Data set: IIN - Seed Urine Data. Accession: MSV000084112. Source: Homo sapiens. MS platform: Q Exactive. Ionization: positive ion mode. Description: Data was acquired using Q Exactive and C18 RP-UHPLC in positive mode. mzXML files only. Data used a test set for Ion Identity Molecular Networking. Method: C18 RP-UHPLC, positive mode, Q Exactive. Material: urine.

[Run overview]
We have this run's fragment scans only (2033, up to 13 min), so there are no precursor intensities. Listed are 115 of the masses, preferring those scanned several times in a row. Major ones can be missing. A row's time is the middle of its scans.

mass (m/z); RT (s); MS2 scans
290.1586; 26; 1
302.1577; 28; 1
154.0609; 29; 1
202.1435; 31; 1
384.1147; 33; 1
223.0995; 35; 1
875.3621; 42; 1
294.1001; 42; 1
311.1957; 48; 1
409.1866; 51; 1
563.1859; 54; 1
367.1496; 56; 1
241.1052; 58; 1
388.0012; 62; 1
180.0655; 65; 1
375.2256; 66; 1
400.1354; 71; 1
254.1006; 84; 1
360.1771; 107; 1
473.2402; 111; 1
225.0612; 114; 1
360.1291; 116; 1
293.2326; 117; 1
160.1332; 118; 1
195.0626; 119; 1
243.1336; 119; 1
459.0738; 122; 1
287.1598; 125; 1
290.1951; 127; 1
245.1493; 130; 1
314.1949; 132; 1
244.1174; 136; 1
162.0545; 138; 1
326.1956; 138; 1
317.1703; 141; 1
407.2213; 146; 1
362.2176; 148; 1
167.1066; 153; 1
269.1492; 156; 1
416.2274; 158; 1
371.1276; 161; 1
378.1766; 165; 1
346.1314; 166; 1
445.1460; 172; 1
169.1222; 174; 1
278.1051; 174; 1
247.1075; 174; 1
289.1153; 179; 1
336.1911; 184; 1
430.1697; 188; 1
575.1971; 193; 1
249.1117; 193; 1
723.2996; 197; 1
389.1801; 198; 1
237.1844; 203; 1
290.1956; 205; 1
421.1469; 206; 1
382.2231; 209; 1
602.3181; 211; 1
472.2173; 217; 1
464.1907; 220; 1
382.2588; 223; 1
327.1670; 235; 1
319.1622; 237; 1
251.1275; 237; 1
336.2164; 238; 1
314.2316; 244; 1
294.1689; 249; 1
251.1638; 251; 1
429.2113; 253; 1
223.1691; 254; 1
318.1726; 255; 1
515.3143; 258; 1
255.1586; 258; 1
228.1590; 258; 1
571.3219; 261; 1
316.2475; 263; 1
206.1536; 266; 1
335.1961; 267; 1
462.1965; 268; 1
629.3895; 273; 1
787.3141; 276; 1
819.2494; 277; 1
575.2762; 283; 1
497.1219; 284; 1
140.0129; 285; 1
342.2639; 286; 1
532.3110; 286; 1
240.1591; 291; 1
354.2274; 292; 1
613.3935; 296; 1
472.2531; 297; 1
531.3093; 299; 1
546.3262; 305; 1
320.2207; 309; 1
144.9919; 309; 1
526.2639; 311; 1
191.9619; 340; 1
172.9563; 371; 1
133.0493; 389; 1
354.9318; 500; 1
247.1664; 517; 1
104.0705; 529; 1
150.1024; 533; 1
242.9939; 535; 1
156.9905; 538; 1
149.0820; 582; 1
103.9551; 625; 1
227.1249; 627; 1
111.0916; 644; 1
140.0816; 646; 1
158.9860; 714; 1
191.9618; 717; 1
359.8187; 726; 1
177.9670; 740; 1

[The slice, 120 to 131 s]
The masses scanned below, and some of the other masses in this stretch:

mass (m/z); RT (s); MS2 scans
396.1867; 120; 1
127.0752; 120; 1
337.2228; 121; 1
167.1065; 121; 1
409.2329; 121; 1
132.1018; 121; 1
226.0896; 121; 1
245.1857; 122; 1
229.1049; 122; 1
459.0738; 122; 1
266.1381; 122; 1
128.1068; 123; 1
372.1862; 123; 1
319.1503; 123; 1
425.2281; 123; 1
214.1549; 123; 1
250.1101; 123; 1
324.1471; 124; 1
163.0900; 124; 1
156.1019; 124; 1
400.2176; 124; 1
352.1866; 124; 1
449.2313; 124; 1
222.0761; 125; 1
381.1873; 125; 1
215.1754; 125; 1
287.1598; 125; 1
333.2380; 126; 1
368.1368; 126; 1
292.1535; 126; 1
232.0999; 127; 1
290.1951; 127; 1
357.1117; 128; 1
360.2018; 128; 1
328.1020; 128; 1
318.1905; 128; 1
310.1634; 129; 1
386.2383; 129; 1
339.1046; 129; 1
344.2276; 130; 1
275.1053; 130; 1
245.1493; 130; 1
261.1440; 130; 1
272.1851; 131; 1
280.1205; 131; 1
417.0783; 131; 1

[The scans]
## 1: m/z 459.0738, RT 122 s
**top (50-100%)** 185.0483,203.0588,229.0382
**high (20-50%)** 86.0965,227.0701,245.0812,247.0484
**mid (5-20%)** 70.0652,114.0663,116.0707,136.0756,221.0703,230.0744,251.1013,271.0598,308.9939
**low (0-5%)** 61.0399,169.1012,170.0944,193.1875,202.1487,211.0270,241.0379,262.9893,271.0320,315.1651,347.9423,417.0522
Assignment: By mass alone: 136.0756 C8H10NO+, 116.0707 C5H10NO2+, 114.0663 C4H8N3O+, 86.0965 C5H12N+, 70.0652 C4H8N+. Possible markers: 86.0965 (leucine or isoleucine immonium).

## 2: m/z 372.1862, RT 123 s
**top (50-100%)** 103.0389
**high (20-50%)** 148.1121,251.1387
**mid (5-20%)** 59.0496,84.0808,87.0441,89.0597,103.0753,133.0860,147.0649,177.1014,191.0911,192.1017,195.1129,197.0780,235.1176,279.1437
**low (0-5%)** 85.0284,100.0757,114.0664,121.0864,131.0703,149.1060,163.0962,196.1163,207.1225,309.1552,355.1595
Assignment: Likely magnesium adduct ion: MgC16H30NO7+.

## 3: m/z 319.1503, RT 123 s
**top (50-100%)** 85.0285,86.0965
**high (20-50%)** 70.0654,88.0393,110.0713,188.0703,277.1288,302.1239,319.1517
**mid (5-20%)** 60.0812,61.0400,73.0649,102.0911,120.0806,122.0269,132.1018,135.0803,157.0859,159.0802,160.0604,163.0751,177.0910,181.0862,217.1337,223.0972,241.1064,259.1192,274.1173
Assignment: Tentative composition C13H23N2O7+. The call may need more than this one scan.
Peak assignments: 319.1517 C13H23N2O7+ precursor; 302.1239 C13H20NO7+; 277.1288 C12H21O7+; 241.1064 C12H17O5+; 223.0972 C12H15O4+; 188.0703 C11H10NO2+; 181.0862 C10H13O3+; 177.0910 C11H13O2+; 163.0751 C10H11O2+; 160.0604 C6H10NO4+; 159.0802 C11H11O+; 157.0859 C8H13O3+; 135.0803 C9H11O+; 132.1018 C6H14NO2+; 120.0806 C8H10N+; 102.0911 C5H12NO+; 88.0393 C3H6NO2+; 86.0965 C5H12N+; 85.0285 C4H5O2+; 73.0649 C4H9O+; 70.0654 C4H8N+; 60.0812 C3H10N+

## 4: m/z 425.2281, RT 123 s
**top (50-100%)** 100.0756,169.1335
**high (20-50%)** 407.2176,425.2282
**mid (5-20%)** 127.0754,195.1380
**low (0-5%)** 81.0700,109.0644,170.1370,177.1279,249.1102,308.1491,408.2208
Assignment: Neutral losses: H2O to 407.2176. Ranked ion formulas (unconfirmed): C21H33N2O7+, score 0.75; C22H29N6O3+, score 0.14. The first would be C21H32N2O7 as [M+H]+. Under C21H33N2O7+: assigned product ions: 407.2176 C21H31N2O6+, 195.1380 C12H19O2+, 169.1335 C9H17N2O+, 127.0754 C7H11O2+, 100.0756 C5H10NO+, 81.0700 C6H9+.

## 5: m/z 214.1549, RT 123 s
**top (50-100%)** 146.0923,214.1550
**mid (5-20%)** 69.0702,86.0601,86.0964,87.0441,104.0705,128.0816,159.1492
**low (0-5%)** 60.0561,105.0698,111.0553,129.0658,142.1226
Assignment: C10H20N3O2+; most likely C10H19N3O2 as [M+H]+. No structure assigned.
Peak assignments: 214.1550 C10H20N3O2+ precursor; 159.1492 C8H19N2O+; 146.0923 C5H12N3O2+; 142.1226 C8H16NO+; 128.0816 C5H10N3O+; 104.0705 C4H10NO2+; 87.0441 C4H7O2+; 86.0964 C5H12N+; 86.0601 C4H8NO+; 69.0702 C5H9+
Candidates for C10H19N3O2 [M+H]+, with the chance of each: CC(C)=CCNC(N)=NCCCC(=O)O 0.21; N-(3-carboxypropyl)-N-(3-methyl-2-butenyl) guanidine, CC(C)=CCN(CCCC(=O)O)C(=N)N 0.10; CC(C)=CCOC(=O)CCCN=C(N)N (in silico) 0.06; something else 0.63

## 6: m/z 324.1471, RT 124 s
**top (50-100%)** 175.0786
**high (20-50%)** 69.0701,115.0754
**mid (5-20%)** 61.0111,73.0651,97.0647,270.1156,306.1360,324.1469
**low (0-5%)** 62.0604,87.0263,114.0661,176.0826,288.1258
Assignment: C13H26NO6S+ fits the precursor's mass; [M+H]+ of C13H25NO6S. Structure not assigned.
Peak assignments: 324.1469 C13H26NO6S+ precursor; 306.1360 C13H24NO5S+; 288.1258 C13H22NO4S+; 270.1156 C13H20NO3S+; 175.0786 C8H15O2S+; 115.0754 C6H11O2+; 97.0647 C6H9O+; 73.0651 C4H9O+; 69.0701 C5H9+; 61.0111 C2H5S+

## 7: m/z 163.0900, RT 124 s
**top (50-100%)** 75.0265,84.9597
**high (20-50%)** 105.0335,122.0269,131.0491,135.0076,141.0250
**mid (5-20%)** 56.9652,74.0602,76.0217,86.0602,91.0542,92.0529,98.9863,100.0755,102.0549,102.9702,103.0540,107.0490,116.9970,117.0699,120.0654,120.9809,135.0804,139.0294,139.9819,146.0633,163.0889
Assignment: By mass alone: 100.0755 C5H10NO+, 86.0602 C4H8NO+, 74.0602 C3H8NO+.

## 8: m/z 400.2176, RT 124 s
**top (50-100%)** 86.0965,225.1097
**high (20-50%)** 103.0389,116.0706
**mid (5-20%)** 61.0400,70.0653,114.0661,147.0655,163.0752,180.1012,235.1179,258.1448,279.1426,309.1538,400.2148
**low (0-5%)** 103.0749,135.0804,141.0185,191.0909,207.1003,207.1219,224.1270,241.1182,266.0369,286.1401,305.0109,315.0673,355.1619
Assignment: Likely magnesium adduct ion: MgC18H34NO7+.

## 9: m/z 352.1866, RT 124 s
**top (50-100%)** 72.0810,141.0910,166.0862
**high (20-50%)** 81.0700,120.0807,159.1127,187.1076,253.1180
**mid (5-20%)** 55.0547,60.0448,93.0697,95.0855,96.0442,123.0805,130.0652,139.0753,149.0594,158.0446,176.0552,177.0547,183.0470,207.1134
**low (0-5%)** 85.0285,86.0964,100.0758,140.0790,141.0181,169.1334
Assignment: [M+H]+ of C17H25N3O5; probably Val-Ser-Phe, CC(C)C(N)C(=O)NC(CO)C(=O)NC(Cc1ccccc1)C(=O)O or a near isomer. Class: Polypeptides.
Peak assignments: 253.1180 C12H17N2O4+; 207.1134 C11H15N2O2+; 187.1076 C8H15N2O3+; 177.0547 C10H9O3+; 176.0552 C6H10NO5+; 166.0862 C9H12NO2+; 159.1127 C7H15N2O2+; 158.0446 C6H8NO4+; 149.0594 C9H9O2+; 141.0910 C8H13O2+; 141.0181 C6H5O4+; 139.0753 C8H11O2+; 130.0652 C9H8N+; 123.0805 C8H11O+; 120.0807 C8H10N+; 96.0442 C5H6NO+; 95.0855 C7H11+; 93.0697 C7H9+; 86.0964 C5H12N+; 85.0285 C4H5O2+; 81.0700 C6H9+; 72.0810 C4H10N+; 60.0448 C2H6NO+; 55.0547 C4H7+

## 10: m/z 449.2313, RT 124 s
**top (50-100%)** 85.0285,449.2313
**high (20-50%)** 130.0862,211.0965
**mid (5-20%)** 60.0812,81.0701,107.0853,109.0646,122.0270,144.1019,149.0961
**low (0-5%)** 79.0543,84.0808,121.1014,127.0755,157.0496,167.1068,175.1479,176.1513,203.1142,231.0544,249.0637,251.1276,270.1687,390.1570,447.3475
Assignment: Ranked ion formulas (unconfirmed): C20H37N2O7S+, score 0.55. Under C20H37N2O7S+: assigned ions: 211.0965 C11H15O4+, 149.0961 C10H13O+, 144.1019 C7H14NO2+, 130.0862 C6H12NO2+, 127.0755 C7H11O2+, 122.0270 C3H8NO2S+, 121.1014 C9H13+, 109.0646 C7H9O+, 107.0853 C8H11+, 85.0285 C4H5O2+, 84.0808 C5H10N+, 81.0701 C6H9+, 79.0543 C6H7+, 60.0812 C3H10N+.

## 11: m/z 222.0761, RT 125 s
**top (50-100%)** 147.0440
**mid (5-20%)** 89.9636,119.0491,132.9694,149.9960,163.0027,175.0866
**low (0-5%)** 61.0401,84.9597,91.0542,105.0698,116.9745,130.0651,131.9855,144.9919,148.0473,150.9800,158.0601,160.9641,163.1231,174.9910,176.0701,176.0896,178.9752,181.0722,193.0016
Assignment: The ion is C11H12NO4+.
Peak assignments: 176.0701 C10H10NO2+; 158.0601 C10H8NO+; 147.0440 C9H7O2+; 130.0651 C9H8N+; 119.0491 C8H7O+

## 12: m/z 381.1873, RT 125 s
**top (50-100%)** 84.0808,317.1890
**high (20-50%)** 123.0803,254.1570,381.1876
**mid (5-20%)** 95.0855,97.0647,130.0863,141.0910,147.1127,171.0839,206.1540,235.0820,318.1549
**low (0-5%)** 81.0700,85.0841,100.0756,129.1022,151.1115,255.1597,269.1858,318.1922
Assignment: Ranked ion formulas (unconfirmed): C16H33N2O4S2+, score 0.54. The first would be C16H32N2O4S2 as [M+H]+. Under C16H33N2O4S2+: peaks explained: 318.1549 C15H28NO2S2+, 317.1890 C15H29N2O3S+, 254.1570 C14H24NOS+, 235.0820 C10H19O2S2+, 206.1540 C13H20NO+, 171.0839 C9H15OS+, 147.1127 C6H15N2O2+, 141.0910 C8H13O2+, 130.0863 C6H12NO2+, 123.0803 C8H11O+, 97.0647 C6H9O+, 95.0855 C7H11+, 84.0808 C5H10N+, 81.0700 C6H9+.

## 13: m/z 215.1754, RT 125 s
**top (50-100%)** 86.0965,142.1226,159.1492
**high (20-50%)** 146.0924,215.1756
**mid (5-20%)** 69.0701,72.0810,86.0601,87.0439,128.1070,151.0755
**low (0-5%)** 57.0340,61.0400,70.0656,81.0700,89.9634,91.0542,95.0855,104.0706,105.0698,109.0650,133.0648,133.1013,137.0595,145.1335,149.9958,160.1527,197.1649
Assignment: Likely N-[5-(propanoylamino)pentyl]propanamide, CCC(=O)NCCCCCNC(=O)CC (C11H22N2O2, [M+H]+). Class: Carboxylic acids and derivatives.
Peak assignments: 215.1756 C11H23N2O2+ precursor; 159.1492 C8H19N2O+ (*NCCCCCNC(=O)CC); 145.1335 C7H17N2O+; 142.1226 C8H16NO+ (*CCCCCNC(=O)CC); 128.1070 C7H14NO+ (*CCCCNC(=O)CC); 87.0439 C4H7O2+; 86.0965 C5H12N+; 86.0601 C4H8NO+ (*CNC(=O)CC); 72.0810 C4H10N+; 69.0701 C5H9+
Candidates for C11H22N2O2 [M+H]+, with the chance of each: N-[5-(propanoylamino)pentyl]propanamide, CCC(=O)NCCCCCNC(=O)CC 0.72; something else 0.28

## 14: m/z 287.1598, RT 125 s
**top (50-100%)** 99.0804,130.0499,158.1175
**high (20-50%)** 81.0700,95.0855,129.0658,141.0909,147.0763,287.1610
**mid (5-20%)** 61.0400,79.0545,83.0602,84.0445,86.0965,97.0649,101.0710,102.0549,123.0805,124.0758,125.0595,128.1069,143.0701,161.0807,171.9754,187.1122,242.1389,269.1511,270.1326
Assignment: C13H23N2O5+; most likely C13H22N2O5 as [M+H]+. No structure assigned. Class: Carboxylic acids and derivatives.
Peak assignments: 287.1610 C13H23N2O5+ precursor; 270.1326 C13H20NO5+; 242.1389 C12H20NO4+; 161.0807 C7H13O4+; 158.1175 C8H16NO2+; 147.0763 C5H11N2O3+; 143.0701 C7H11O3+; 141.0909 C8H13O2+; 130.0499 C5H8NO3+; 129.0658 C5H9N2O2+; 128.1069 C7H14NO+; 125.0595 C7H9O2+; 124.0758 C7H10NO+; 123.0805 C8H11O+; 102.0549 C4H8NO2+; 101.0710 C4H9N2O+; 99.0804 C6H11O+; 97.0649 C6H9O+; 95.0855 C7H11+; 86.0965 C5H12N+; 84.0445 C4H6NO+; 83.0602 C4H7N2+; 81.0700 C6H9+; 79.0545 C6H7+

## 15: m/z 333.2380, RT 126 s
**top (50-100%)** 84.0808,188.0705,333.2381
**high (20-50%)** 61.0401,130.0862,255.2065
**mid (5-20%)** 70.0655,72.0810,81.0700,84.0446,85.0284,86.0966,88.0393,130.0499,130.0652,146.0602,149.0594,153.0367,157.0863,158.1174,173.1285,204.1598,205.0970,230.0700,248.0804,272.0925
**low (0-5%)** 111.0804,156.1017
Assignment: Tentative composition C16H33N2O5+. Another ion of the same compound would help confirm this.
Peak assignments: 333.2381 C16H33N2O5+ precursor; 255.2065 C14H27N2O2+; 204.1598 C10H22NO3+; 173.1285 C8H17N2O2+; 158.1174 C8H16NO2+; 157.0863 C8H13O3+; 156.1017 C8H14NO2+; 149.0594 C9H9O2+; 146.0602 C9H8NO+; 130.0862 C6H12NO2+; 130.0652 C9H8N+; 130.0499 C5H8NO3+; 111.0804 C7H11O+; 88.0393 C3H6NO2+; 86.0966 C5H12N+; 85.0284 C4H5O2+; 84.0808 C5H10N+; 84.0446 C4H6NO+; 81.0700 C6H9+; 72.0810 C4H10N+; 70.0655 C4H8N+

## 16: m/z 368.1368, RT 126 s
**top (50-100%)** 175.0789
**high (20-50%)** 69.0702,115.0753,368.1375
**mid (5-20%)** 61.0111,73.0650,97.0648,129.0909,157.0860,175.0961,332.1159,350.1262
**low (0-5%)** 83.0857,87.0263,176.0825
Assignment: Ranked ion formulas (unconfirmed): C14H26NO8S+, score 0.89. The first would be C14H25NO8S as [M+H]+. Under C14H26NO8S+: fragment formulas: 350.1262 C14H24NO7S+, 332.1159 C14H22NO6S+, 175.0961 C8H15O4+, 175.0789 C8H15O2S+, 157.0860 C8H13O3+, 129.0909 C7H13O2+, 115.0753 C6H11O2+, 97.0648 C6H9O+, 73.0650 C4H9O+, 69.0702 C5H9+, 61.0111 C2H5S+.

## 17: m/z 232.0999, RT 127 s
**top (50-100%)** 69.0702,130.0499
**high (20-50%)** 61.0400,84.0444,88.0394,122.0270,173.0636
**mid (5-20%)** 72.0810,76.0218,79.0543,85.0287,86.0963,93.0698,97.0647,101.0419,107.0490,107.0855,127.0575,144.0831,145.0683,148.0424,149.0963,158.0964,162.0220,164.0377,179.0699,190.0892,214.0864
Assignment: C10H18NO3S+; most likely C10H17NO3S as [M+H]+. No structure assigned. Class: Carboxylic acids and derivatives.
Peak assignments: 190.0892 C8H16NO2S+; 173.0636 C8H13O2S+; 164.0377 C5H10NO3S+; 162.0220 C5H8NO3S+; 149.0963 C10H13O+; 148.0424 C5H10NO2S+; 145.0683 C7H13OS+; 144.0831 C7H14NS+; 130.0499 C5H8NO3+; 127.0575 C7H11S+; 122.0270 C3H8NO2S+; 107.0855 C8H11+; 107.0490 C7H7O+; 101.0419 C5H9S+; 97.0647 C6H9O+; 93.0698 C7H9+; 88.0394 C3H6NO2+; 86.0963 C5H12N+; 85.0287 C4H5O2+; 84.0444 C4H6NO+; 79.0543 C6H7+; 76.0218 C2H6NS+; 72.0810 C4H10N+; 69.0702 C5H9+

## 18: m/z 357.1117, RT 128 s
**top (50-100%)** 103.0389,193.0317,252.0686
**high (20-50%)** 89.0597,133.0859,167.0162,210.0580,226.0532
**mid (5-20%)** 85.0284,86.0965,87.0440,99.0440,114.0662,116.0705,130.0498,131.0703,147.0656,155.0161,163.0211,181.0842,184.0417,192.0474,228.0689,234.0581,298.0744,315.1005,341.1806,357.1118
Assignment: C15H21N2O6S+; most likely C15H20N2O6S as [M+H]+. No structure assigned. Class: Carboxylic acids and derivatives.
Peak assignments: 357.1118 C15H21N2O6S+ precursor; 315.1005 C13H19N2O5S+; 298.0744 C13H16NO5S+; 252.0686 C12H14NO3S+; 234.0581 C12H12NO2S+; 228.0689 C10H14NO3S+; 226.0532 C10H12NO3S+; 210.0580 C10H12NO2S+; 193.0317 C10H9O2S+; 192.0474 C10H10NOS+; 184.0417 C8H10NO2S+; 167.0162 C8H7O2S+; 163.0211 C9H7OS+; 155.0161 C7H7O2S+; 147.0656 C6H11O4+; 133.0859 C6H13O3+; 131.0703 C6H11O3+; 130.0498 C5H8NO3+; 103.0389 C4H7O3+; 99.0440 C5H7O2+; 89.0597 C4H9O2+; 87.0440 C4H7O2+; 86.0965 C5H12N+; 85.0284 C4H5O2+

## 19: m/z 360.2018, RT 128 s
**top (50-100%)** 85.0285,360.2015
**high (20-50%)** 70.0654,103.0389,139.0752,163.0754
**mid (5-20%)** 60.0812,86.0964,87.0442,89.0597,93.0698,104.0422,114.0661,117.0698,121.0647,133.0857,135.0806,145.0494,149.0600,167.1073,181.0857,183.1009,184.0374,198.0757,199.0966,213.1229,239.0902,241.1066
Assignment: Tentatively the lipid CAR 10:2;O3 (C17H29NO7, [M+H]+).
Peak assignments: 360.2015 C17H30NO7+ precursor; 241.1066 C12H17O5+; 199.0966 C10H15O4+; 198.0757 C9H12NO4+; 184.0374 C8H8O5+•; 183.1009 C10H15O3+; 181.0857 C10H13O3+; 167.1073 C10H15O2+; 163.0754 C10H11O2+; 149.0600 C9H9O2+; 145.0494 C6H9O4+; 139.0752 C8H11O2+; 135.0806 C9H11O+; 133.0857 C6H13O3+; 121.0647 C8H9O+; 117.0698 C9H9+; 103.0389 C4H7O3+; 93.0698 C7H9+; 89.0597 C4H9O2+; 87.0442 C4H7O2+; 86.0964 C5H12N+; 85.0285 C4H5O2+; 70.0654 C4H8N+; 60.0812 C3H10N+

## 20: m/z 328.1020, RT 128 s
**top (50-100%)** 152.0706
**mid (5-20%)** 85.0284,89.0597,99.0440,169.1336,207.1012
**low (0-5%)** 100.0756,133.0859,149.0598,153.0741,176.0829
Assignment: [M+H]+ of C14H17NO8; a weak lead is Acetaminophen glucuronide, CC(=O)Nc1ccc(OC2OC(C(=O)O)C(O)C(O)C2O)cc1 or something close to it. Class: Organooxygen compounds.
Peak assignments: 207.1012 C12H15O3+; 152.0706 C8H10NO2+; 133.0859 C6H13O3+; 100.0756 C5H10NO+; 99.0440 C5H7O2+; 89.0597 C4H9O2+; 85.0284 C4H5O2+

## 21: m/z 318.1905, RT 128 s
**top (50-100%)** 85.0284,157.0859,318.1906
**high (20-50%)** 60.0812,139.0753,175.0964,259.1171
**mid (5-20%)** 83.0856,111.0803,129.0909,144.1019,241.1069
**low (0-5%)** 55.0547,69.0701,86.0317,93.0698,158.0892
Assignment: Tentatively the lipid CAR 8:1;O2 (C15H27NO6, [M+H]+).
Peak assignments: 318.1906 C15H28NO6+ precursor; 259.1171 C12H19O6+; 241.1069 C12H17O5+; 175.0964 C8H15O4+; 157.0859 C8H13O3+; 144.1019 C7H14NO2+; 139.0753 C8H11O2+; 129.0909 C7H13O2+; 111.0803 C7H11O+; 93.0698 C7H9+; 85.0284 C4H5O2+; 83.0856 C6H11+; 60.0812 C3H10N+

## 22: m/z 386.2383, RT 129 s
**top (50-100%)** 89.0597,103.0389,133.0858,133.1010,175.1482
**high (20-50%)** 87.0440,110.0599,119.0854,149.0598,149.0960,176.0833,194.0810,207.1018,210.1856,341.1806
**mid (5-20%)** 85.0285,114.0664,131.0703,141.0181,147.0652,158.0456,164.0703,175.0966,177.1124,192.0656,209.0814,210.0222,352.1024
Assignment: Likely magnesium adduct ion: MgC18H36NO6+.

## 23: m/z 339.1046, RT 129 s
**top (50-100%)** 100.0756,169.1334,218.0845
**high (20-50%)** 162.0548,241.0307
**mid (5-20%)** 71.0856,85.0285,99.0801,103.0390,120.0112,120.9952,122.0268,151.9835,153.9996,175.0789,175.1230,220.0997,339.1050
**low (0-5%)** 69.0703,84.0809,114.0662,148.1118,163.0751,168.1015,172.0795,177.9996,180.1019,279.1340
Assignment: Tentative composition C12H23N2O5S2+.
Peak assignments: 339.1050 C12H23N2O5S2+ precursor; 241.0307 C6H13N2O4S2+; 220.0997 C9H18NO3S+; 218.0845 C9H16NO3S+; 180.1019 C10H14NO2+; 177.9996 C5H8NO2S2+; 175.1230 C11H15N2+; 175.0789 C8H15O2S+; 169.1334 C9H17N2O+; 168.1015 C9H14NO2+; 163.0751 C10H11O2+; 162.0548 C9H8NO2+; 153.9996 C3H8NO2S2+; 151.9835 C3H6NO2S2+; 148.1118 C10H14N+; 122.0268 C3H8NO2S+; 120.9952 C3H5O3S+; 120.0112 C3H6NO2S+; 103.0390 C4H7O3+; 100.0756 C5H10NO+; 99.0801 C6H11O+; 85.0285 C4H5O2+; 84.0809 C5H10N+; 71.0856 C5H11+; 69.0703 C5H9+
Candidates for C12H22N2O5S2 [M+H]+, with the chance of each: CCCCCC(=O)NC(CSSCC(N)C(=O)O)C(=O)O 0.38; something else 0.62

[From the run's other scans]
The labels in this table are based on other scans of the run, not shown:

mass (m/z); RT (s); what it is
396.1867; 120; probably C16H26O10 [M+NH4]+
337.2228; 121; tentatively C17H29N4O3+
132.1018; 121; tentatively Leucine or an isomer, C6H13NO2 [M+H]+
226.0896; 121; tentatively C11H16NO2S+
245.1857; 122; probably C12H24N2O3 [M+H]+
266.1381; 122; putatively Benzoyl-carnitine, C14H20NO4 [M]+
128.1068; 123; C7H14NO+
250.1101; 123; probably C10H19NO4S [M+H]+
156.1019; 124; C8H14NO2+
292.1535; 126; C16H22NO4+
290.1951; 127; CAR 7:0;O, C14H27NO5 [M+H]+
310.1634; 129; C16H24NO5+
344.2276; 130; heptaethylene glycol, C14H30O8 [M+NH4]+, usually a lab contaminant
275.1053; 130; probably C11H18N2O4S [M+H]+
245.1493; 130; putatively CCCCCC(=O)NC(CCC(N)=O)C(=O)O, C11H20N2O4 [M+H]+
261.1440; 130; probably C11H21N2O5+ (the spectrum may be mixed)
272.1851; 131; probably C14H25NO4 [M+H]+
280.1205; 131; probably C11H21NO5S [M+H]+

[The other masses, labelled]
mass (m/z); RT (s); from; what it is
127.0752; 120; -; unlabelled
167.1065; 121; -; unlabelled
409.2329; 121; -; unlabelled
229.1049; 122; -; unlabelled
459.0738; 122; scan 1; unlabelled
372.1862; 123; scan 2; probably a magnesium adduct ion
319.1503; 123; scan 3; tentatively C13H23N2O7+
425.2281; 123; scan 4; unlabelled
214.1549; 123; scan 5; probably C10H19N3O2 [M+H]+
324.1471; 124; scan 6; probably C13H25NO6S [M+H]+
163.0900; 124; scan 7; unlabelled
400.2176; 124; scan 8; probably a magnesium adduct ion
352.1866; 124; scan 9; likely Val-Ser-Phe or an isomer, C17H25N3O5 [M+H]+
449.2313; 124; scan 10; unlabelled
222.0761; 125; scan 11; C11H12NO4+
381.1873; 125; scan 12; unlabelled
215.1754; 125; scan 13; likely N-[5-(propanoylamino)pentyl]propanamide, C11H22N2O2 [M+H]+, usually a lab contaminant
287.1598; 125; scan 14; probably C13H22N2O5 [M+H]+
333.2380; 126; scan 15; tentatively C16H33N2O5+
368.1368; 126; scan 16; unlabelled
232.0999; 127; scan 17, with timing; probably [M+H-H2O]+ of the molecule that gives 250.1101 (C10H19NO4S)
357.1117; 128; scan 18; probably C15H20N2O6S [M+H]+
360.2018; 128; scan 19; tentatively CAR 10:2;O3, C17H29NO7 [M+H]+
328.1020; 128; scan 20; tentatively Acetaminophen glucuronide or an isomer, C14H17NO8 [M+H]+
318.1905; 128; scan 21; tentatively CAR 8:1;O2, C15H27NO6 [M+H]+
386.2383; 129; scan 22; probably a magnesium adduct ion
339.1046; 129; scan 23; tentatively C12H23N2O5S2+
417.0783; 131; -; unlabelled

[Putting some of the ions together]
- At 123 s, 2 masses probably come from one molecule, C10H19NO4S: 250.1101 [M+H]+ and 232.0999 [M+H-H2O]+.